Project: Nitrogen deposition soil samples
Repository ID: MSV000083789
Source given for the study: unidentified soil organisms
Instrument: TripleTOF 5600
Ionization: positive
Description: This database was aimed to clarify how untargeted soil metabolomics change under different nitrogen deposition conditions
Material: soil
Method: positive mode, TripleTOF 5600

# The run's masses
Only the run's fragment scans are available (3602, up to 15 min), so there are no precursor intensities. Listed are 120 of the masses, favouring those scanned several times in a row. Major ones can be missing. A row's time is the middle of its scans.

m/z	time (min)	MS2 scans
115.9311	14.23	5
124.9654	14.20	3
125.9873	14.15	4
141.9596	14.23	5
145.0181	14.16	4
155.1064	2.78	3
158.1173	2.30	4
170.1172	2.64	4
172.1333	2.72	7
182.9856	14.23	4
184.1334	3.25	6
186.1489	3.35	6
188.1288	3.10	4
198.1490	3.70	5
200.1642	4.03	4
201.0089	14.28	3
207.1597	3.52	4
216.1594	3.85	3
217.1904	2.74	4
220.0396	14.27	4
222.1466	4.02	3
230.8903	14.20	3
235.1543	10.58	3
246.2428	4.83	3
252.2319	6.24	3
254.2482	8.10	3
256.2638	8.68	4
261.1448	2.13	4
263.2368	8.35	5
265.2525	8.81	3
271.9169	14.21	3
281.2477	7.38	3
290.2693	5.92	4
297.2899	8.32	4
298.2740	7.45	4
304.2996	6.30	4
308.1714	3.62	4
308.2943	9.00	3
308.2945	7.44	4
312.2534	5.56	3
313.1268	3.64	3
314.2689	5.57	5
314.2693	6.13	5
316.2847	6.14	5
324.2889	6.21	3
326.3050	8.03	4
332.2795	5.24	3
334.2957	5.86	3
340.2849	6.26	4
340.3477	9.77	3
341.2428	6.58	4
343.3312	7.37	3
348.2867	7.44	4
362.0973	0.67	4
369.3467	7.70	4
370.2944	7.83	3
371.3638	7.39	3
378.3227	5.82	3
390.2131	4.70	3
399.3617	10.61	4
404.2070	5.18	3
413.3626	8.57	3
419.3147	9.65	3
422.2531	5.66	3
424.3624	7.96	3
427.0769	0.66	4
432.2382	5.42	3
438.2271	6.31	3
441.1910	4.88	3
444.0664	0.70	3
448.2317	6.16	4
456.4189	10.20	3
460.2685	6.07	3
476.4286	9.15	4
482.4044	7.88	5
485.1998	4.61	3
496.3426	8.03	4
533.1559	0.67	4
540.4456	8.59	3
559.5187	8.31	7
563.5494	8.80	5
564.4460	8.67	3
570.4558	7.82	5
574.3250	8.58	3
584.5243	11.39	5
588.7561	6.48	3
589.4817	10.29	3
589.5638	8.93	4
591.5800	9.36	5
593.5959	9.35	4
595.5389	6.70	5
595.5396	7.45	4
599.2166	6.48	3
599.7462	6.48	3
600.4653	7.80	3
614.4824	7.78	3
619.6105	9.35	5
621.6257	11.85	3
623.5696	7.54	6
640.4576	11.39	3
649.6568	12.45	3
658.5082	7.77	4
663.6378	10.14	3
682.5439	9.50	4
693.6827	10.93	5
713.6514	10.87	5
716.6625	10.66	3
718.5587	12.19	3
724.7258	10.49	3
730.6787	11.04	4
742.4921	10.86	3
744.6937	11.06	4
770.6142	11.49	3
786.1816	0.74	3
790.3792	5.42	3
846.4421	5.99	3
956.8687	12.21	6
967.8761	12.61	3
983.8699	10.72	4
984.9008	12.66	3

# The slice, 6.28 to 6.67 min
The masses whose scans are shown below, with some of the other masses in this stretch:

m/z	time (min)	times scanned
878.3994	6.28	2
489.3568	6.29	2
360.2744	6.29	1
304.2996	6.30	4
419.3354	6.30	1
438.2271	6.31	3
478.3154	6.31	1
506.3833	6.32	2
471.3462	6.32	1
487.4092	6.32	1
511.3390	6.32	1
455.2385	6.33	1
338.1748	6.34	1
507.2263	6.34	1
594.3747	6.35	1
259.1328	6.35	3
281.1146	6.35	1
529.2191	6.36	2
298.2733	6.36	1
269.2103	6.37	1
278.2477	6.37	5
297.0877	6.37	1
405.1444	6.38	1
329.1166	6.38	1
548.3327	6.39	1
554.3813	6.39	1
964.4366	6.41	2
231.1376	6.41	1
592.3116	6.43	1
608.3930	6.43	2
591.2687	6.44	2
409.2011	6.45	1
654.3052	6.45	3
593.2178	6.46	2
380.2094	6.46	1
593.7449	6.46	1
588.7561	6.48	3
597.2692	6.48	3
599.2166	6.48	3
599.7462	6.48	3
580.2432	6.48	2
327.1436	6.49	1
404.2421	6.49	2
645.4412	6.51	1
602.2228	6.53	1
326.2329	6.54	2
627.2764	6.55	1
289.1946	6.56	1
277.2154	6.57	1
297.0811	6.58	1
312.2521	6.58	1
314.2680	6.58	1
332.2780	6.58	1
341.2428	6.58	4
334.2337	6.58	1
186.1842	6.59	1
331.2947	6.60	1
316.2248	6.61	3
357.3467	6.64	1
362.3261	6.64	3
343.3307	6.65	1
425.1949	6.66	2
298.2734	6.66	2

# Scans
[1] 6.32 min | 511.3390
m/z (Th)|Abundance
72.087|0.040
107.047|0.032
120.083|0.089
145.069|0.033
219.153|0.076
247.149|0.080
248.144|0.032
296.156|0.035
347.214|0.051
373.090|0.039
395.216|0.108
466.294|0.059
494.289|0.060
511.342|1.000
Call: No formula scored well. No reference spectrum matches.

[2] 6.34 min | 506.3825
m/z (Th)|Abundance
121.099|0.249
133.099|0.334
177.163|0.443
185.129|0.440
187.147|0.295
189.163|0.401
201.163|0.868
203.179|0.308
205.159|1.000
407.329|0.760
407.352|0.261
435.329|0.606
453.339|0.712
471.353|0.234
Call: Likely euscaphic acid, CC1CCC2(C(=O)O)CCC3(C)C(=CCC4C5(C)CC(O)C(O)C(C)(C)C5CCC43C)C2C1(C)O or a close isomer (C30H48O5, [M+NH4]+). Class: Prenol lipids.
Peak assignments: 453.339 C30H45O3+; 435.329 C30H43O2+; 407.352 C26H47O3+; 407.329 C29H43O+; 205.159 C14H21O+; 203.179 C15H23+; 201.163 C15H21+; 189.163 C14H21+; 187.147 C14H19+; 177.163 C13H21+
Chance of each structure for C30H48O5 [M+NH4]+: euscaphic acid, CC1CCC2(C(=O)O)CCC3(C)C(=CCC4C5(C)CC(O)C(O)C(C)(C)C5CCC43C)C2C1(C)O 0.08; arjunic acid, CC1(C)CCC2(C(=O)O)CCC3(C)C(=CCC4C5(C)CC(O)C(O)C(C)(C)C5CCC43C)C2C1O 0.05; none of these 0.87

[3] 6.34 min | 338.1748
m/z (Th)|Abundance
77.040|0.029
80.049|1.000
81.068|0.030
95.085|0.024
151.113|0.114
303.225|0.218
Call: Ion formula probably C21H24NO3+.
Peak assignments: 151.113 C10H15O+; 80.049 C5H6N+
Chance of each structure for C21H23NO3 [M+H]+: 3-Quinuclidinyl benzilate, O=C(OC1CN2CCC1CC2)C(O)(c1ccccc1)c1ccccc1 0.49; none of these 0.51

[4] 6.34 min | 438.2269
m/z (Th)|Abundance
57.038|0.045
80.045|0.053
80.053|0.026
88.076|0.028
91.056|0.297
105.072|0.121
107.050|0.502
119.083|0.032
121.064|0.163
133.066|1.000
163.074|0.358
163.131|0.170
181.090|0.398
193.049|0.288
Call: Ion formula probably C26H32NO5+.
Peak assignments: 193.049 C10H9O4+; 163.074 C10H11O2+; 133.066 C9H9O+; 121.064 C8H9O+; 107.050 C7H7O+; 91.056 C7H7+

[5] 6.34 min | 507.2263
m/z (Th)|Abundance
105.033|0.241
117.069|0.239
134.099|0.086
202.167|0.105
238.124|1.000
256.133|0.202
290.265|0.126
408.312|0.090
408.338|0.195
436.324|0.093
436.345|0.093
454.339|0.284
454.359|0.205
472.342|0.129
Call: [M+H]+ of C32H30N2O4, probably Asperphenamate, O=C(NC(COC(=O)C(Cc1ccccc1)NC(=O)c1ccccc1)Cc1ccccc1)c1ccccc1. Class: Carboxylic acids and derivatives.
Peak assignments: 256.133 C16H18NO2+; 238.124 C16H16NO+ (*CC(Cc1ccccc1)NC(=O)c1ccccc1); 117.069 C9H9+; 105.033 C7H5O+ benzoyl
Chance of each structure for C32H30N2O4 [M+H]+: Asperphenamate, O=C(NC(COC(=O)C(Cc1ccccc1)NC(=O)c1ccccc1)Cc1ccccc1)c1ccccc1 0.83; none of these 0.17

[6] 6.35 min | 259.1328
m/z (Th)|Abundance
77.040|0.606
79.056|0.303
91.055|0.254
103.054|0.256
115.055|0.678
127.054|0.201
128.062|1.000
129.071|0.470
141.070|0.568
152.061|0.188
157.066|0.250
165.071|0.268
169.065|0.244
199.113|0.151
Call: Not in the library, but it fragments like 16alpha-hydroxyestrone (CC12CCC3c4ccc(O)cc4CCC3C1CC(=O)C2O) offset by -28.0313 = -C2H4. Ion C16H19O3+, neutral C16H18O3. The formula is firmer than the structure.
Peak assignments: 169.065 C12H9O+; 165.071 C13H9+; 157.066 C11H9O+; 141.070 C11H9+; 129.071 C10H9+; 127.054 C10H7+; 115.055 C9H7+; 103.054 C8H7+; 91.055 C7H7+; 79.056 C6H7+; 77.040 C6H5+

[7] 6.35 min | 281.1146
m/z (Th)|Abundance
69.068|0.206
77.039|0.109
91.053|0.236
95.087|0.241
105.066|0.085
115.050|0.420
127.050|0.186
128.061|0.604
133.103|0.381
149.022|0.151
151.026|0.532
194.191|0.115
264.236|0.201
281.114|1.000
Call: C16H18NaO3+; most likely C16H18O3 as [M+Na]+. No structure assigned. This ion alone may not settle the call.
Peak assignments: 281.114 C16H18NaO3+ (precursor); 149.022 C6H6NaO3+; 133.103 C10H13+; 95.087 C7H11+; 77.039 C6H5+

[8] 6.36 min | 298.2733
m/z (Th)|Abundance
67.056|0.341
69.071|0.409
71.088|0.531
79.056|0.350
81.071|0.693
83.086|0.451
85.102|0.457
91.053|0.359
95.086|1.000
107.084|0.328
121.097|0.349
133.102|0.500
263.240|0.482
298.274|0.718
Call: Ion formula C18H36NO2+; adduct and structure open.
Peak assignments: 298.274 C18H36NO2+ (precursor); 133.102 C10H13+; 107.084 C8H11+; 95.086 C7H11+; 91.053 C7H7+; 85.102 C6H13+; 83.086 C6H11+; 81.071 C6H9+; 79.056 C6H7+; 69.071 C5H9+

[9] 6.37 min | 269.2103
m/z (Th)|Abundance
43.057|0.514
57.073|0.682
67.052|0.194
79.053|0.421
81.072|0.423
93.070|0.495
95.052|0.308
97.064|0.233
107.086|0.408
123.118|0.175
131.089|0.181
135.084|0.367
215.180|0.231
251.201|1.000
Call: Ion formula probably C16H29O3+. Some main peaks are unassigned, so the spectrum may be mixed.

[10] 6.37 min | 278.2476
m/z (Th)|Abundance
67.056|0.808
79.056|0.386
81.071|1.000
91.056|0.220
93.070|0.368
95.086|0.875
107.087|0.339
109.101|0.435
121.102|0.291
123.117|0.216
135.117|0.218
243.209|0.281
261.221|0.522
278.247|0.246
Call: Ion formula C18H32NO+; adduct and structure open. Class: Fatty Acyls.
Peak assignments: 278.247 C18H32NO+ (precursor); 261.221 C18H29O+; 243.209 C18H27+; 135.117 C10H15+; 123.117 C9H15+; 121.102 C9H13+; 109.101 C8H13+; 107.087 C8H11+; 95.086 C7H11+; 93.070 C7H9+; 91.056 C7H7+; 81.071 C6H9+; 79.056 C6H7+; 67.056 C5H7+

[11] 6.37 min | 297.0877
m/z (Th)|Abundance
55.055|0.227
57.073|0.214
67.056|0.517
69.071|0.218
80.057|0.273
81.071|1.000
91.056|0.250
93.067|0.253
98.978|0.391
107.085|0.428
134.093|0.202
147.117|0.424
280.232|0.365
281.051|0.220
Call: Comes out with scan 7, and the two masses fit one molecule, C16H18O3, as [M+Na]+ there and [M+K]+ here. The ion is then C16H18KO3+.

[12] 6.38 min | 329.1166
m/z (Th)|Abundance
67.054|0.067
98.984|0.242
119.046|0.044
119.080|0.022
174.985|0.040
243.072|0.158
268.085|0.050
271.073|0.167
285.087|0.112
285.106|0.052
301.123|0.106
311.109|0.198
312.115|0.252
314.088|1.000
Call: Losses from the precursor: CO to 301.123. Small ions: 67.054 C5H7+. No formula scored well. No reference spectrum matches.

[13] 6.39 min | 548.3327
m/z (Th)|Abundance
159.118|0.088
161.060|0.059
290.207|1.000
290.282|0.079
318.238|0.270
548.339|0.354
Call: Tentative formulas, best first: C29H46N3O7+ 0.09. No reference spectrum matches.

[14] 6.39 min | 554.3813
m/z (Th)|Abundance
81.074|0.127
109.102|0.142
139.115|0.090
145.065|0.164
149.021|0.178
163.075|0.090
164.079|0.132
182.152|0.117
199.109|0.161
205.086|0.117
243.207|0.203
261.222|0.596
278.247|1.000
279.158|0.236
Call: Small ions: 109.102 C8H13+. No formula scored well. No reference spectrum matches.

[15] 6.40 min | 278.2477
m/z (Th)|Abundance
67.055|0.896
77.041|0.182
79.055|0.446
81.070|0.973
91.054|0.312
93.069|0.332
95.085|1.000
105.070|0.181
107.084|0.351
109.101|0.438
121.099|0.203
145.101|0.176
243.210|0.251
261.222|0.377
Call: Ion formula C18H32NO+; adduct and structure open.
Peak assignments: 261.222 C18H29O+; 243.210 C18H27+; 145.101 C11H13+; 109.101 C8H13+; 107.084 C8H11+; 105.070 C8H9+; 95.085 C7H11+; 93.069 C7H9+; 91.054 C7H7+; 81.070 C6H9+; 79.055 C6H7+; 67.055 C5H7+

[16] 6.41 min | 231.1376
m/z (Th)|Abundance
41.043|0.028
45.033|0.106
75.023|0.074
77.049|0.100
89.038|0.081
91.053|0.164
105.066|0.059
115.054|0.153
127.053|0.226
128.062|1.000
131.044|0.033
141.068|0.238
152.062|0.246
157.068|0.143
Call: C15H19O2+; most likely C15H18O2 as [M+H]+. No structure assigned.
Peak assignments: 115.054 C9H7+; 89.038 C7H5+; 45.033 C2H5O+

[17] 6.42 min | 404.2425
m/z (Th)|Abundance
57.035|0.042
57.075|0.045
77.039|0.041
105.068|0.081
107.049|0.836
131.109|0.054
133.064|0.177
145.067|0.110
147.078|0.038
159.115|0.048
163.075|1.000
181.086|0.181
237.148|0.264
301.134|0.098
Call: Ion formula C23H34NO5+; adduct and structure open.
Peak assignments: 237.148 C14H21O3+; 181.086 C10H13O3+; 163.075 C10H11O2+; 133.064 C9H9O+; 107.049 C7H7O+; 77.039 C6H5+; 57.035 C3H5O+

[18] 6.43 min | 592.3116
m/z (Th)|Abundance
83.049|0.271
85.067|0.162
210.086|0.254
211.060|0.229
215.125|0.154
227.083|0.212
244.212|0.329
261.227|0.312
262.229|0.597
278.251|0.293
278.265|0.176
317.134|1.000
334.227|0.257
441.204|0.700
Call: No formula scored well. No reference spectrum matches.

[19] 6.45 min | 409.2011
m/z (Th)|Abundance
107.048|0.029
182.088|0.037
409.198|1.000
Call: Ion formula C23H30NaO5+; adduct and structure open. This ion alone may not settle the call.

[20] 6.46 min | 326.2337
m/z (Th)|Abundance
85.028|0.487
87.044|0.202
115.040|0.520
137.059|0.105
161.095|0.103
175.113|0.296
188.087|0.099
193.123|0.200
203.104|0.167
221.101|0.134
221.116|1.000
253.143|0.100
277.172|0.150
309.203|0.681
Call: Ion formula probably C18H32NO4+.

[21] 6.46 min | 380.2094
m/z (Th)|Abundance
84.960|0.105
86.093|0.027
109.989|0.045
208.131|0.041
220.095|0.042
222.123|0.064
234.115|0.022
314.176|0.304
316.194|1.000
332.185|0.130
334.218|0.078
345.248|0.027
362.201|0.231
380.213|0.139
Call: Losses from the precursor: H2O to 362.201, CH2O2 + H2O to 316.194. No formula scored well. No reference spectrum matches.

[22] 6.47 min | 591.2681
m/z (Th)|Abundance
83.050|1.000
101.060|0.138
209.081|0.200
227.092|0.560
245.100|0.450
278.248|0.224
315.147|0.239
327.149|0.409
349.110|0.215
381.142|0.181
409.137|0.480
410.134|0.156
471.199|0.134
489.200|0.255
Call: Tentative formulas, best first: C31H40N2NaO8+ 0.12. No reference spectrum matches.

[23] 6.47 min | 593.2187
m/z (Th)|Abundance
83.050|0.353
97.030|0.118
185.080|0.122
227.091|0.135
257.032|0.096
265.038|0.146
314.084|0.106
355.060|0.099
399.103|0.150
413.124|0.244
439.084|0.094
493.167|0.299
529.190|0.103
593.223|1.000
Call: Small ions: 83.050 C5H7O+. Tentative formulas, best first: C24H37N2O15+ 0.16. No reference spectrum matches.

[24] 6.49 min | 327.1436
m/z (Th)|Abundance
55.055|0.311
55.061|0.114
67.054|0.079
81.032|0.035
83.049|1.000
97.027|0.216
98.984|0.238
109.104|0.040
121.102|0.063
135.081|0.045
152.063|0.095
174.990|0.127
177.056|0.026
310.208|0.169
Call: Small ions: 121.102 C9H13+, 55.055 C4H7+. No formula scored well. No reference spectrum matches.

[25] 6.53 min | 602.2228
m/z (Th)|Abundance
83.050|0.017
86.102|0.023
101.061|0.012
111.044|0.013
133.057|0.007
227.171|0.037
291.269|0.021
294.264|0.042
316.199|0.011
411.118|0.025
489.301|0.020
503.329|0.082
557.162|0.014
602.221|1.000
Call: Losses from the precursor: C2H7N to 557.162. Small ions: 101.061 C5H9O2+. No formula scored well. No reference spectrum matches.

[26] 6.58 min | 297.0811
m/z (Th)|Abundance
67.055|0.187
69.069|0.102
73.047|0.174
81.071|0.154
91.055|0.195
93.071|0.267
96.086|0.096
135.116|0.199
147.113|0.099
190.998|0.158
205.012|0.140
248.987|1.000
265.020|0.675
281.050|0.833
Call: Reads as siloxane background ion.

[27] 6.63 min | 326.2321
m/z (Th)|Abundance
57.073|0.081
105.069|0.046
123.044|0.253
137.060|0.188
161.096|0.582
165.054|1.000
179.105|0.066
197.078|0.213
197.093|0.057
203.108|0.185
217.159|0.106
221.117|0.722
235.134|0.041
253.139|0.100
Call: C18H32NO4+; most likely C18H28O4 as [M+NH4]+. No structure assigned.
Peak assignments: 217.159 C15H21O+; 179.105 C11H15O2+; 165.054 C9H9O3+; 161.096 C11H13O+; 137.060 C8H9O2+; 123.044 C7H7O2+; 105.069 C8H9+

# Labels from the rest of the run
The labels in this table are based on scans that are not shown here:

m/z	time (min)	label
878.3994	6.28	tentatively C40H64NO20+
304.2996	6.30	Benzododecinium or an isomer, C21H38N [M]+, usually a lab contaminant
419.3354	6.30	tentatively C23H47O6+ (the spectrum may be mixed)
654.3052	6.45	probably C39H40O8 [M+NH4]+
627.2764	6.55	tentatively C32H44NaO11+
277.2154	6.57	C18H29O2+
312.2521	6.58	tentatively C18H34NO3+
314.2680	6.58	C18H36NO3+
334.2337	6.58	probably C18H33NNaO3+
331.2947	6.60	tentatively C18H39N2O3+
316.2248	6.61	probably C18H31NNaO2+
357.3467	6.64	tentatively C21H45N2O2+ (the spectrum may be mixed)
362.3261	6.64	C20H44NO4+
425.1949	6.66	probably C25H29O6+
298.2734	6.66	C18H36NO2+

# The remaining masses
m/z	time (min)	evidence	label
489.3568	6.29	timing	probably [M+H]+ of the molecule that gives 506.3833 (likely euscaphic acid or an isomer)
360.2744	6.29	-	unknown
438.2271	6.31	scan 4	tentatively C26H32NO5+
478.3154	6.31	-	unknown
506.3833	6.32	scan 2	likely euscaphic acid or an isomer, C30H48O5 [M+NH4]+
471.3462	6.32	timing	probably [M+H-H2O]+ of the molecule that gives 506.3833 (likely euscaphic acid or an isomer)
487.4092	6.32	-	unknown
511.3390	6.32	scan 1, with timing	probably [M+Na]+ of the molecule that gives 506.3833 (likely euscaphic acid or an isomer)
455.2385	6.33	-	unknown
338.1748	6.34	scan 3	tentatively C21H24NO3+
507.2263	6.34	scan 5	likely Asperphenamate, C32H30N2O4 [M+H]+
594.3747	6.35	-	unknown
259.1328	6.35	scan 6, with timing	probably [M+H]+ of the molecule that gives 281.1146 (C16H18O3)
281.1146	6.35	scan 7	probably C16H18O3 [M+Na]+
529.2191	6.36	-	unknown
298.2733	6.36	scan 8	C18H36NO2+
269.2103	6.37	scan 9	tentatively C16H29O3+ (the spectrum may be mixed)
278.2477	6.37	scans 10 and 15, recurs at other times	C18H32NO+ (perhaps background, or a peak's tail)
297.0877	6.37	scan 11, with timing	probably [M+K]+ of the molecule that gives 281.1146 (C16H18O3)
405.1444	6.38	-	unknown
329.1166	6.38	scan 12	unknown
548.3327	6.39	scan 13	unknown
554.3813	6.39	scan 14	unknown
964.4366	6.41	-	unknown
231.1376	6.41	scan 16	probably C15H18O2 [M+H]+
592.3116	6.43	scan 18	unknown
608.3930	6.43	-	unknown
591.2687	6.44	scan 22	unknown
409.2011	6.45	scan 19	probably C23H30NaO5+
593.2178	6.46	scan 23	unknown
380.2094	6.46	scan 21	unknown
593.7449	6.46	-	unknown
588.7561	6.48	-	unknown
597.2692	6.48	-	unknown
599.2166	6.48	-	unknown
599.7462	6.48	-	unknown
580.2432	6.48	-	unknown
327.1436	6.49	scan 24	unknown
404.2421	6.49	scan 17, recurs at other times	C23H34NO5+ (perhaps background, or a peak's tail)
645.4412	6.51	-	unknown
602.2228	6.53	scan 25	unknown
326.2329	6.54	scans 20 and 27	probably C18H28O4 [M+NH4]+
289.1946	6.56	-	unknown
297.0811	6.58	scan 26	probably a siloxane background ion
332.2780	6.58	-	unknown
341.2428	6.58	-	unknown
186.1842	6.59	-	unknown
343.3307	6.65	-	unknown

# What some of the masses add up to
- At 6.32 min, 4 masses probably come from one molecule, likely euscaphic acid or an isomer (C30H48O5): 506.3833 [M+NH4]+, 489.3568 [M+H]+, 511.3390 [M+Na]+ and 471.3462 [M+H-H2O]+.
- At 6.35 min, 3 masses probably come from one molecule, C16H18O3: 281.1146 [M+Na]+, 259.1328 [M+H]+ and 297.0877 [M+K]+.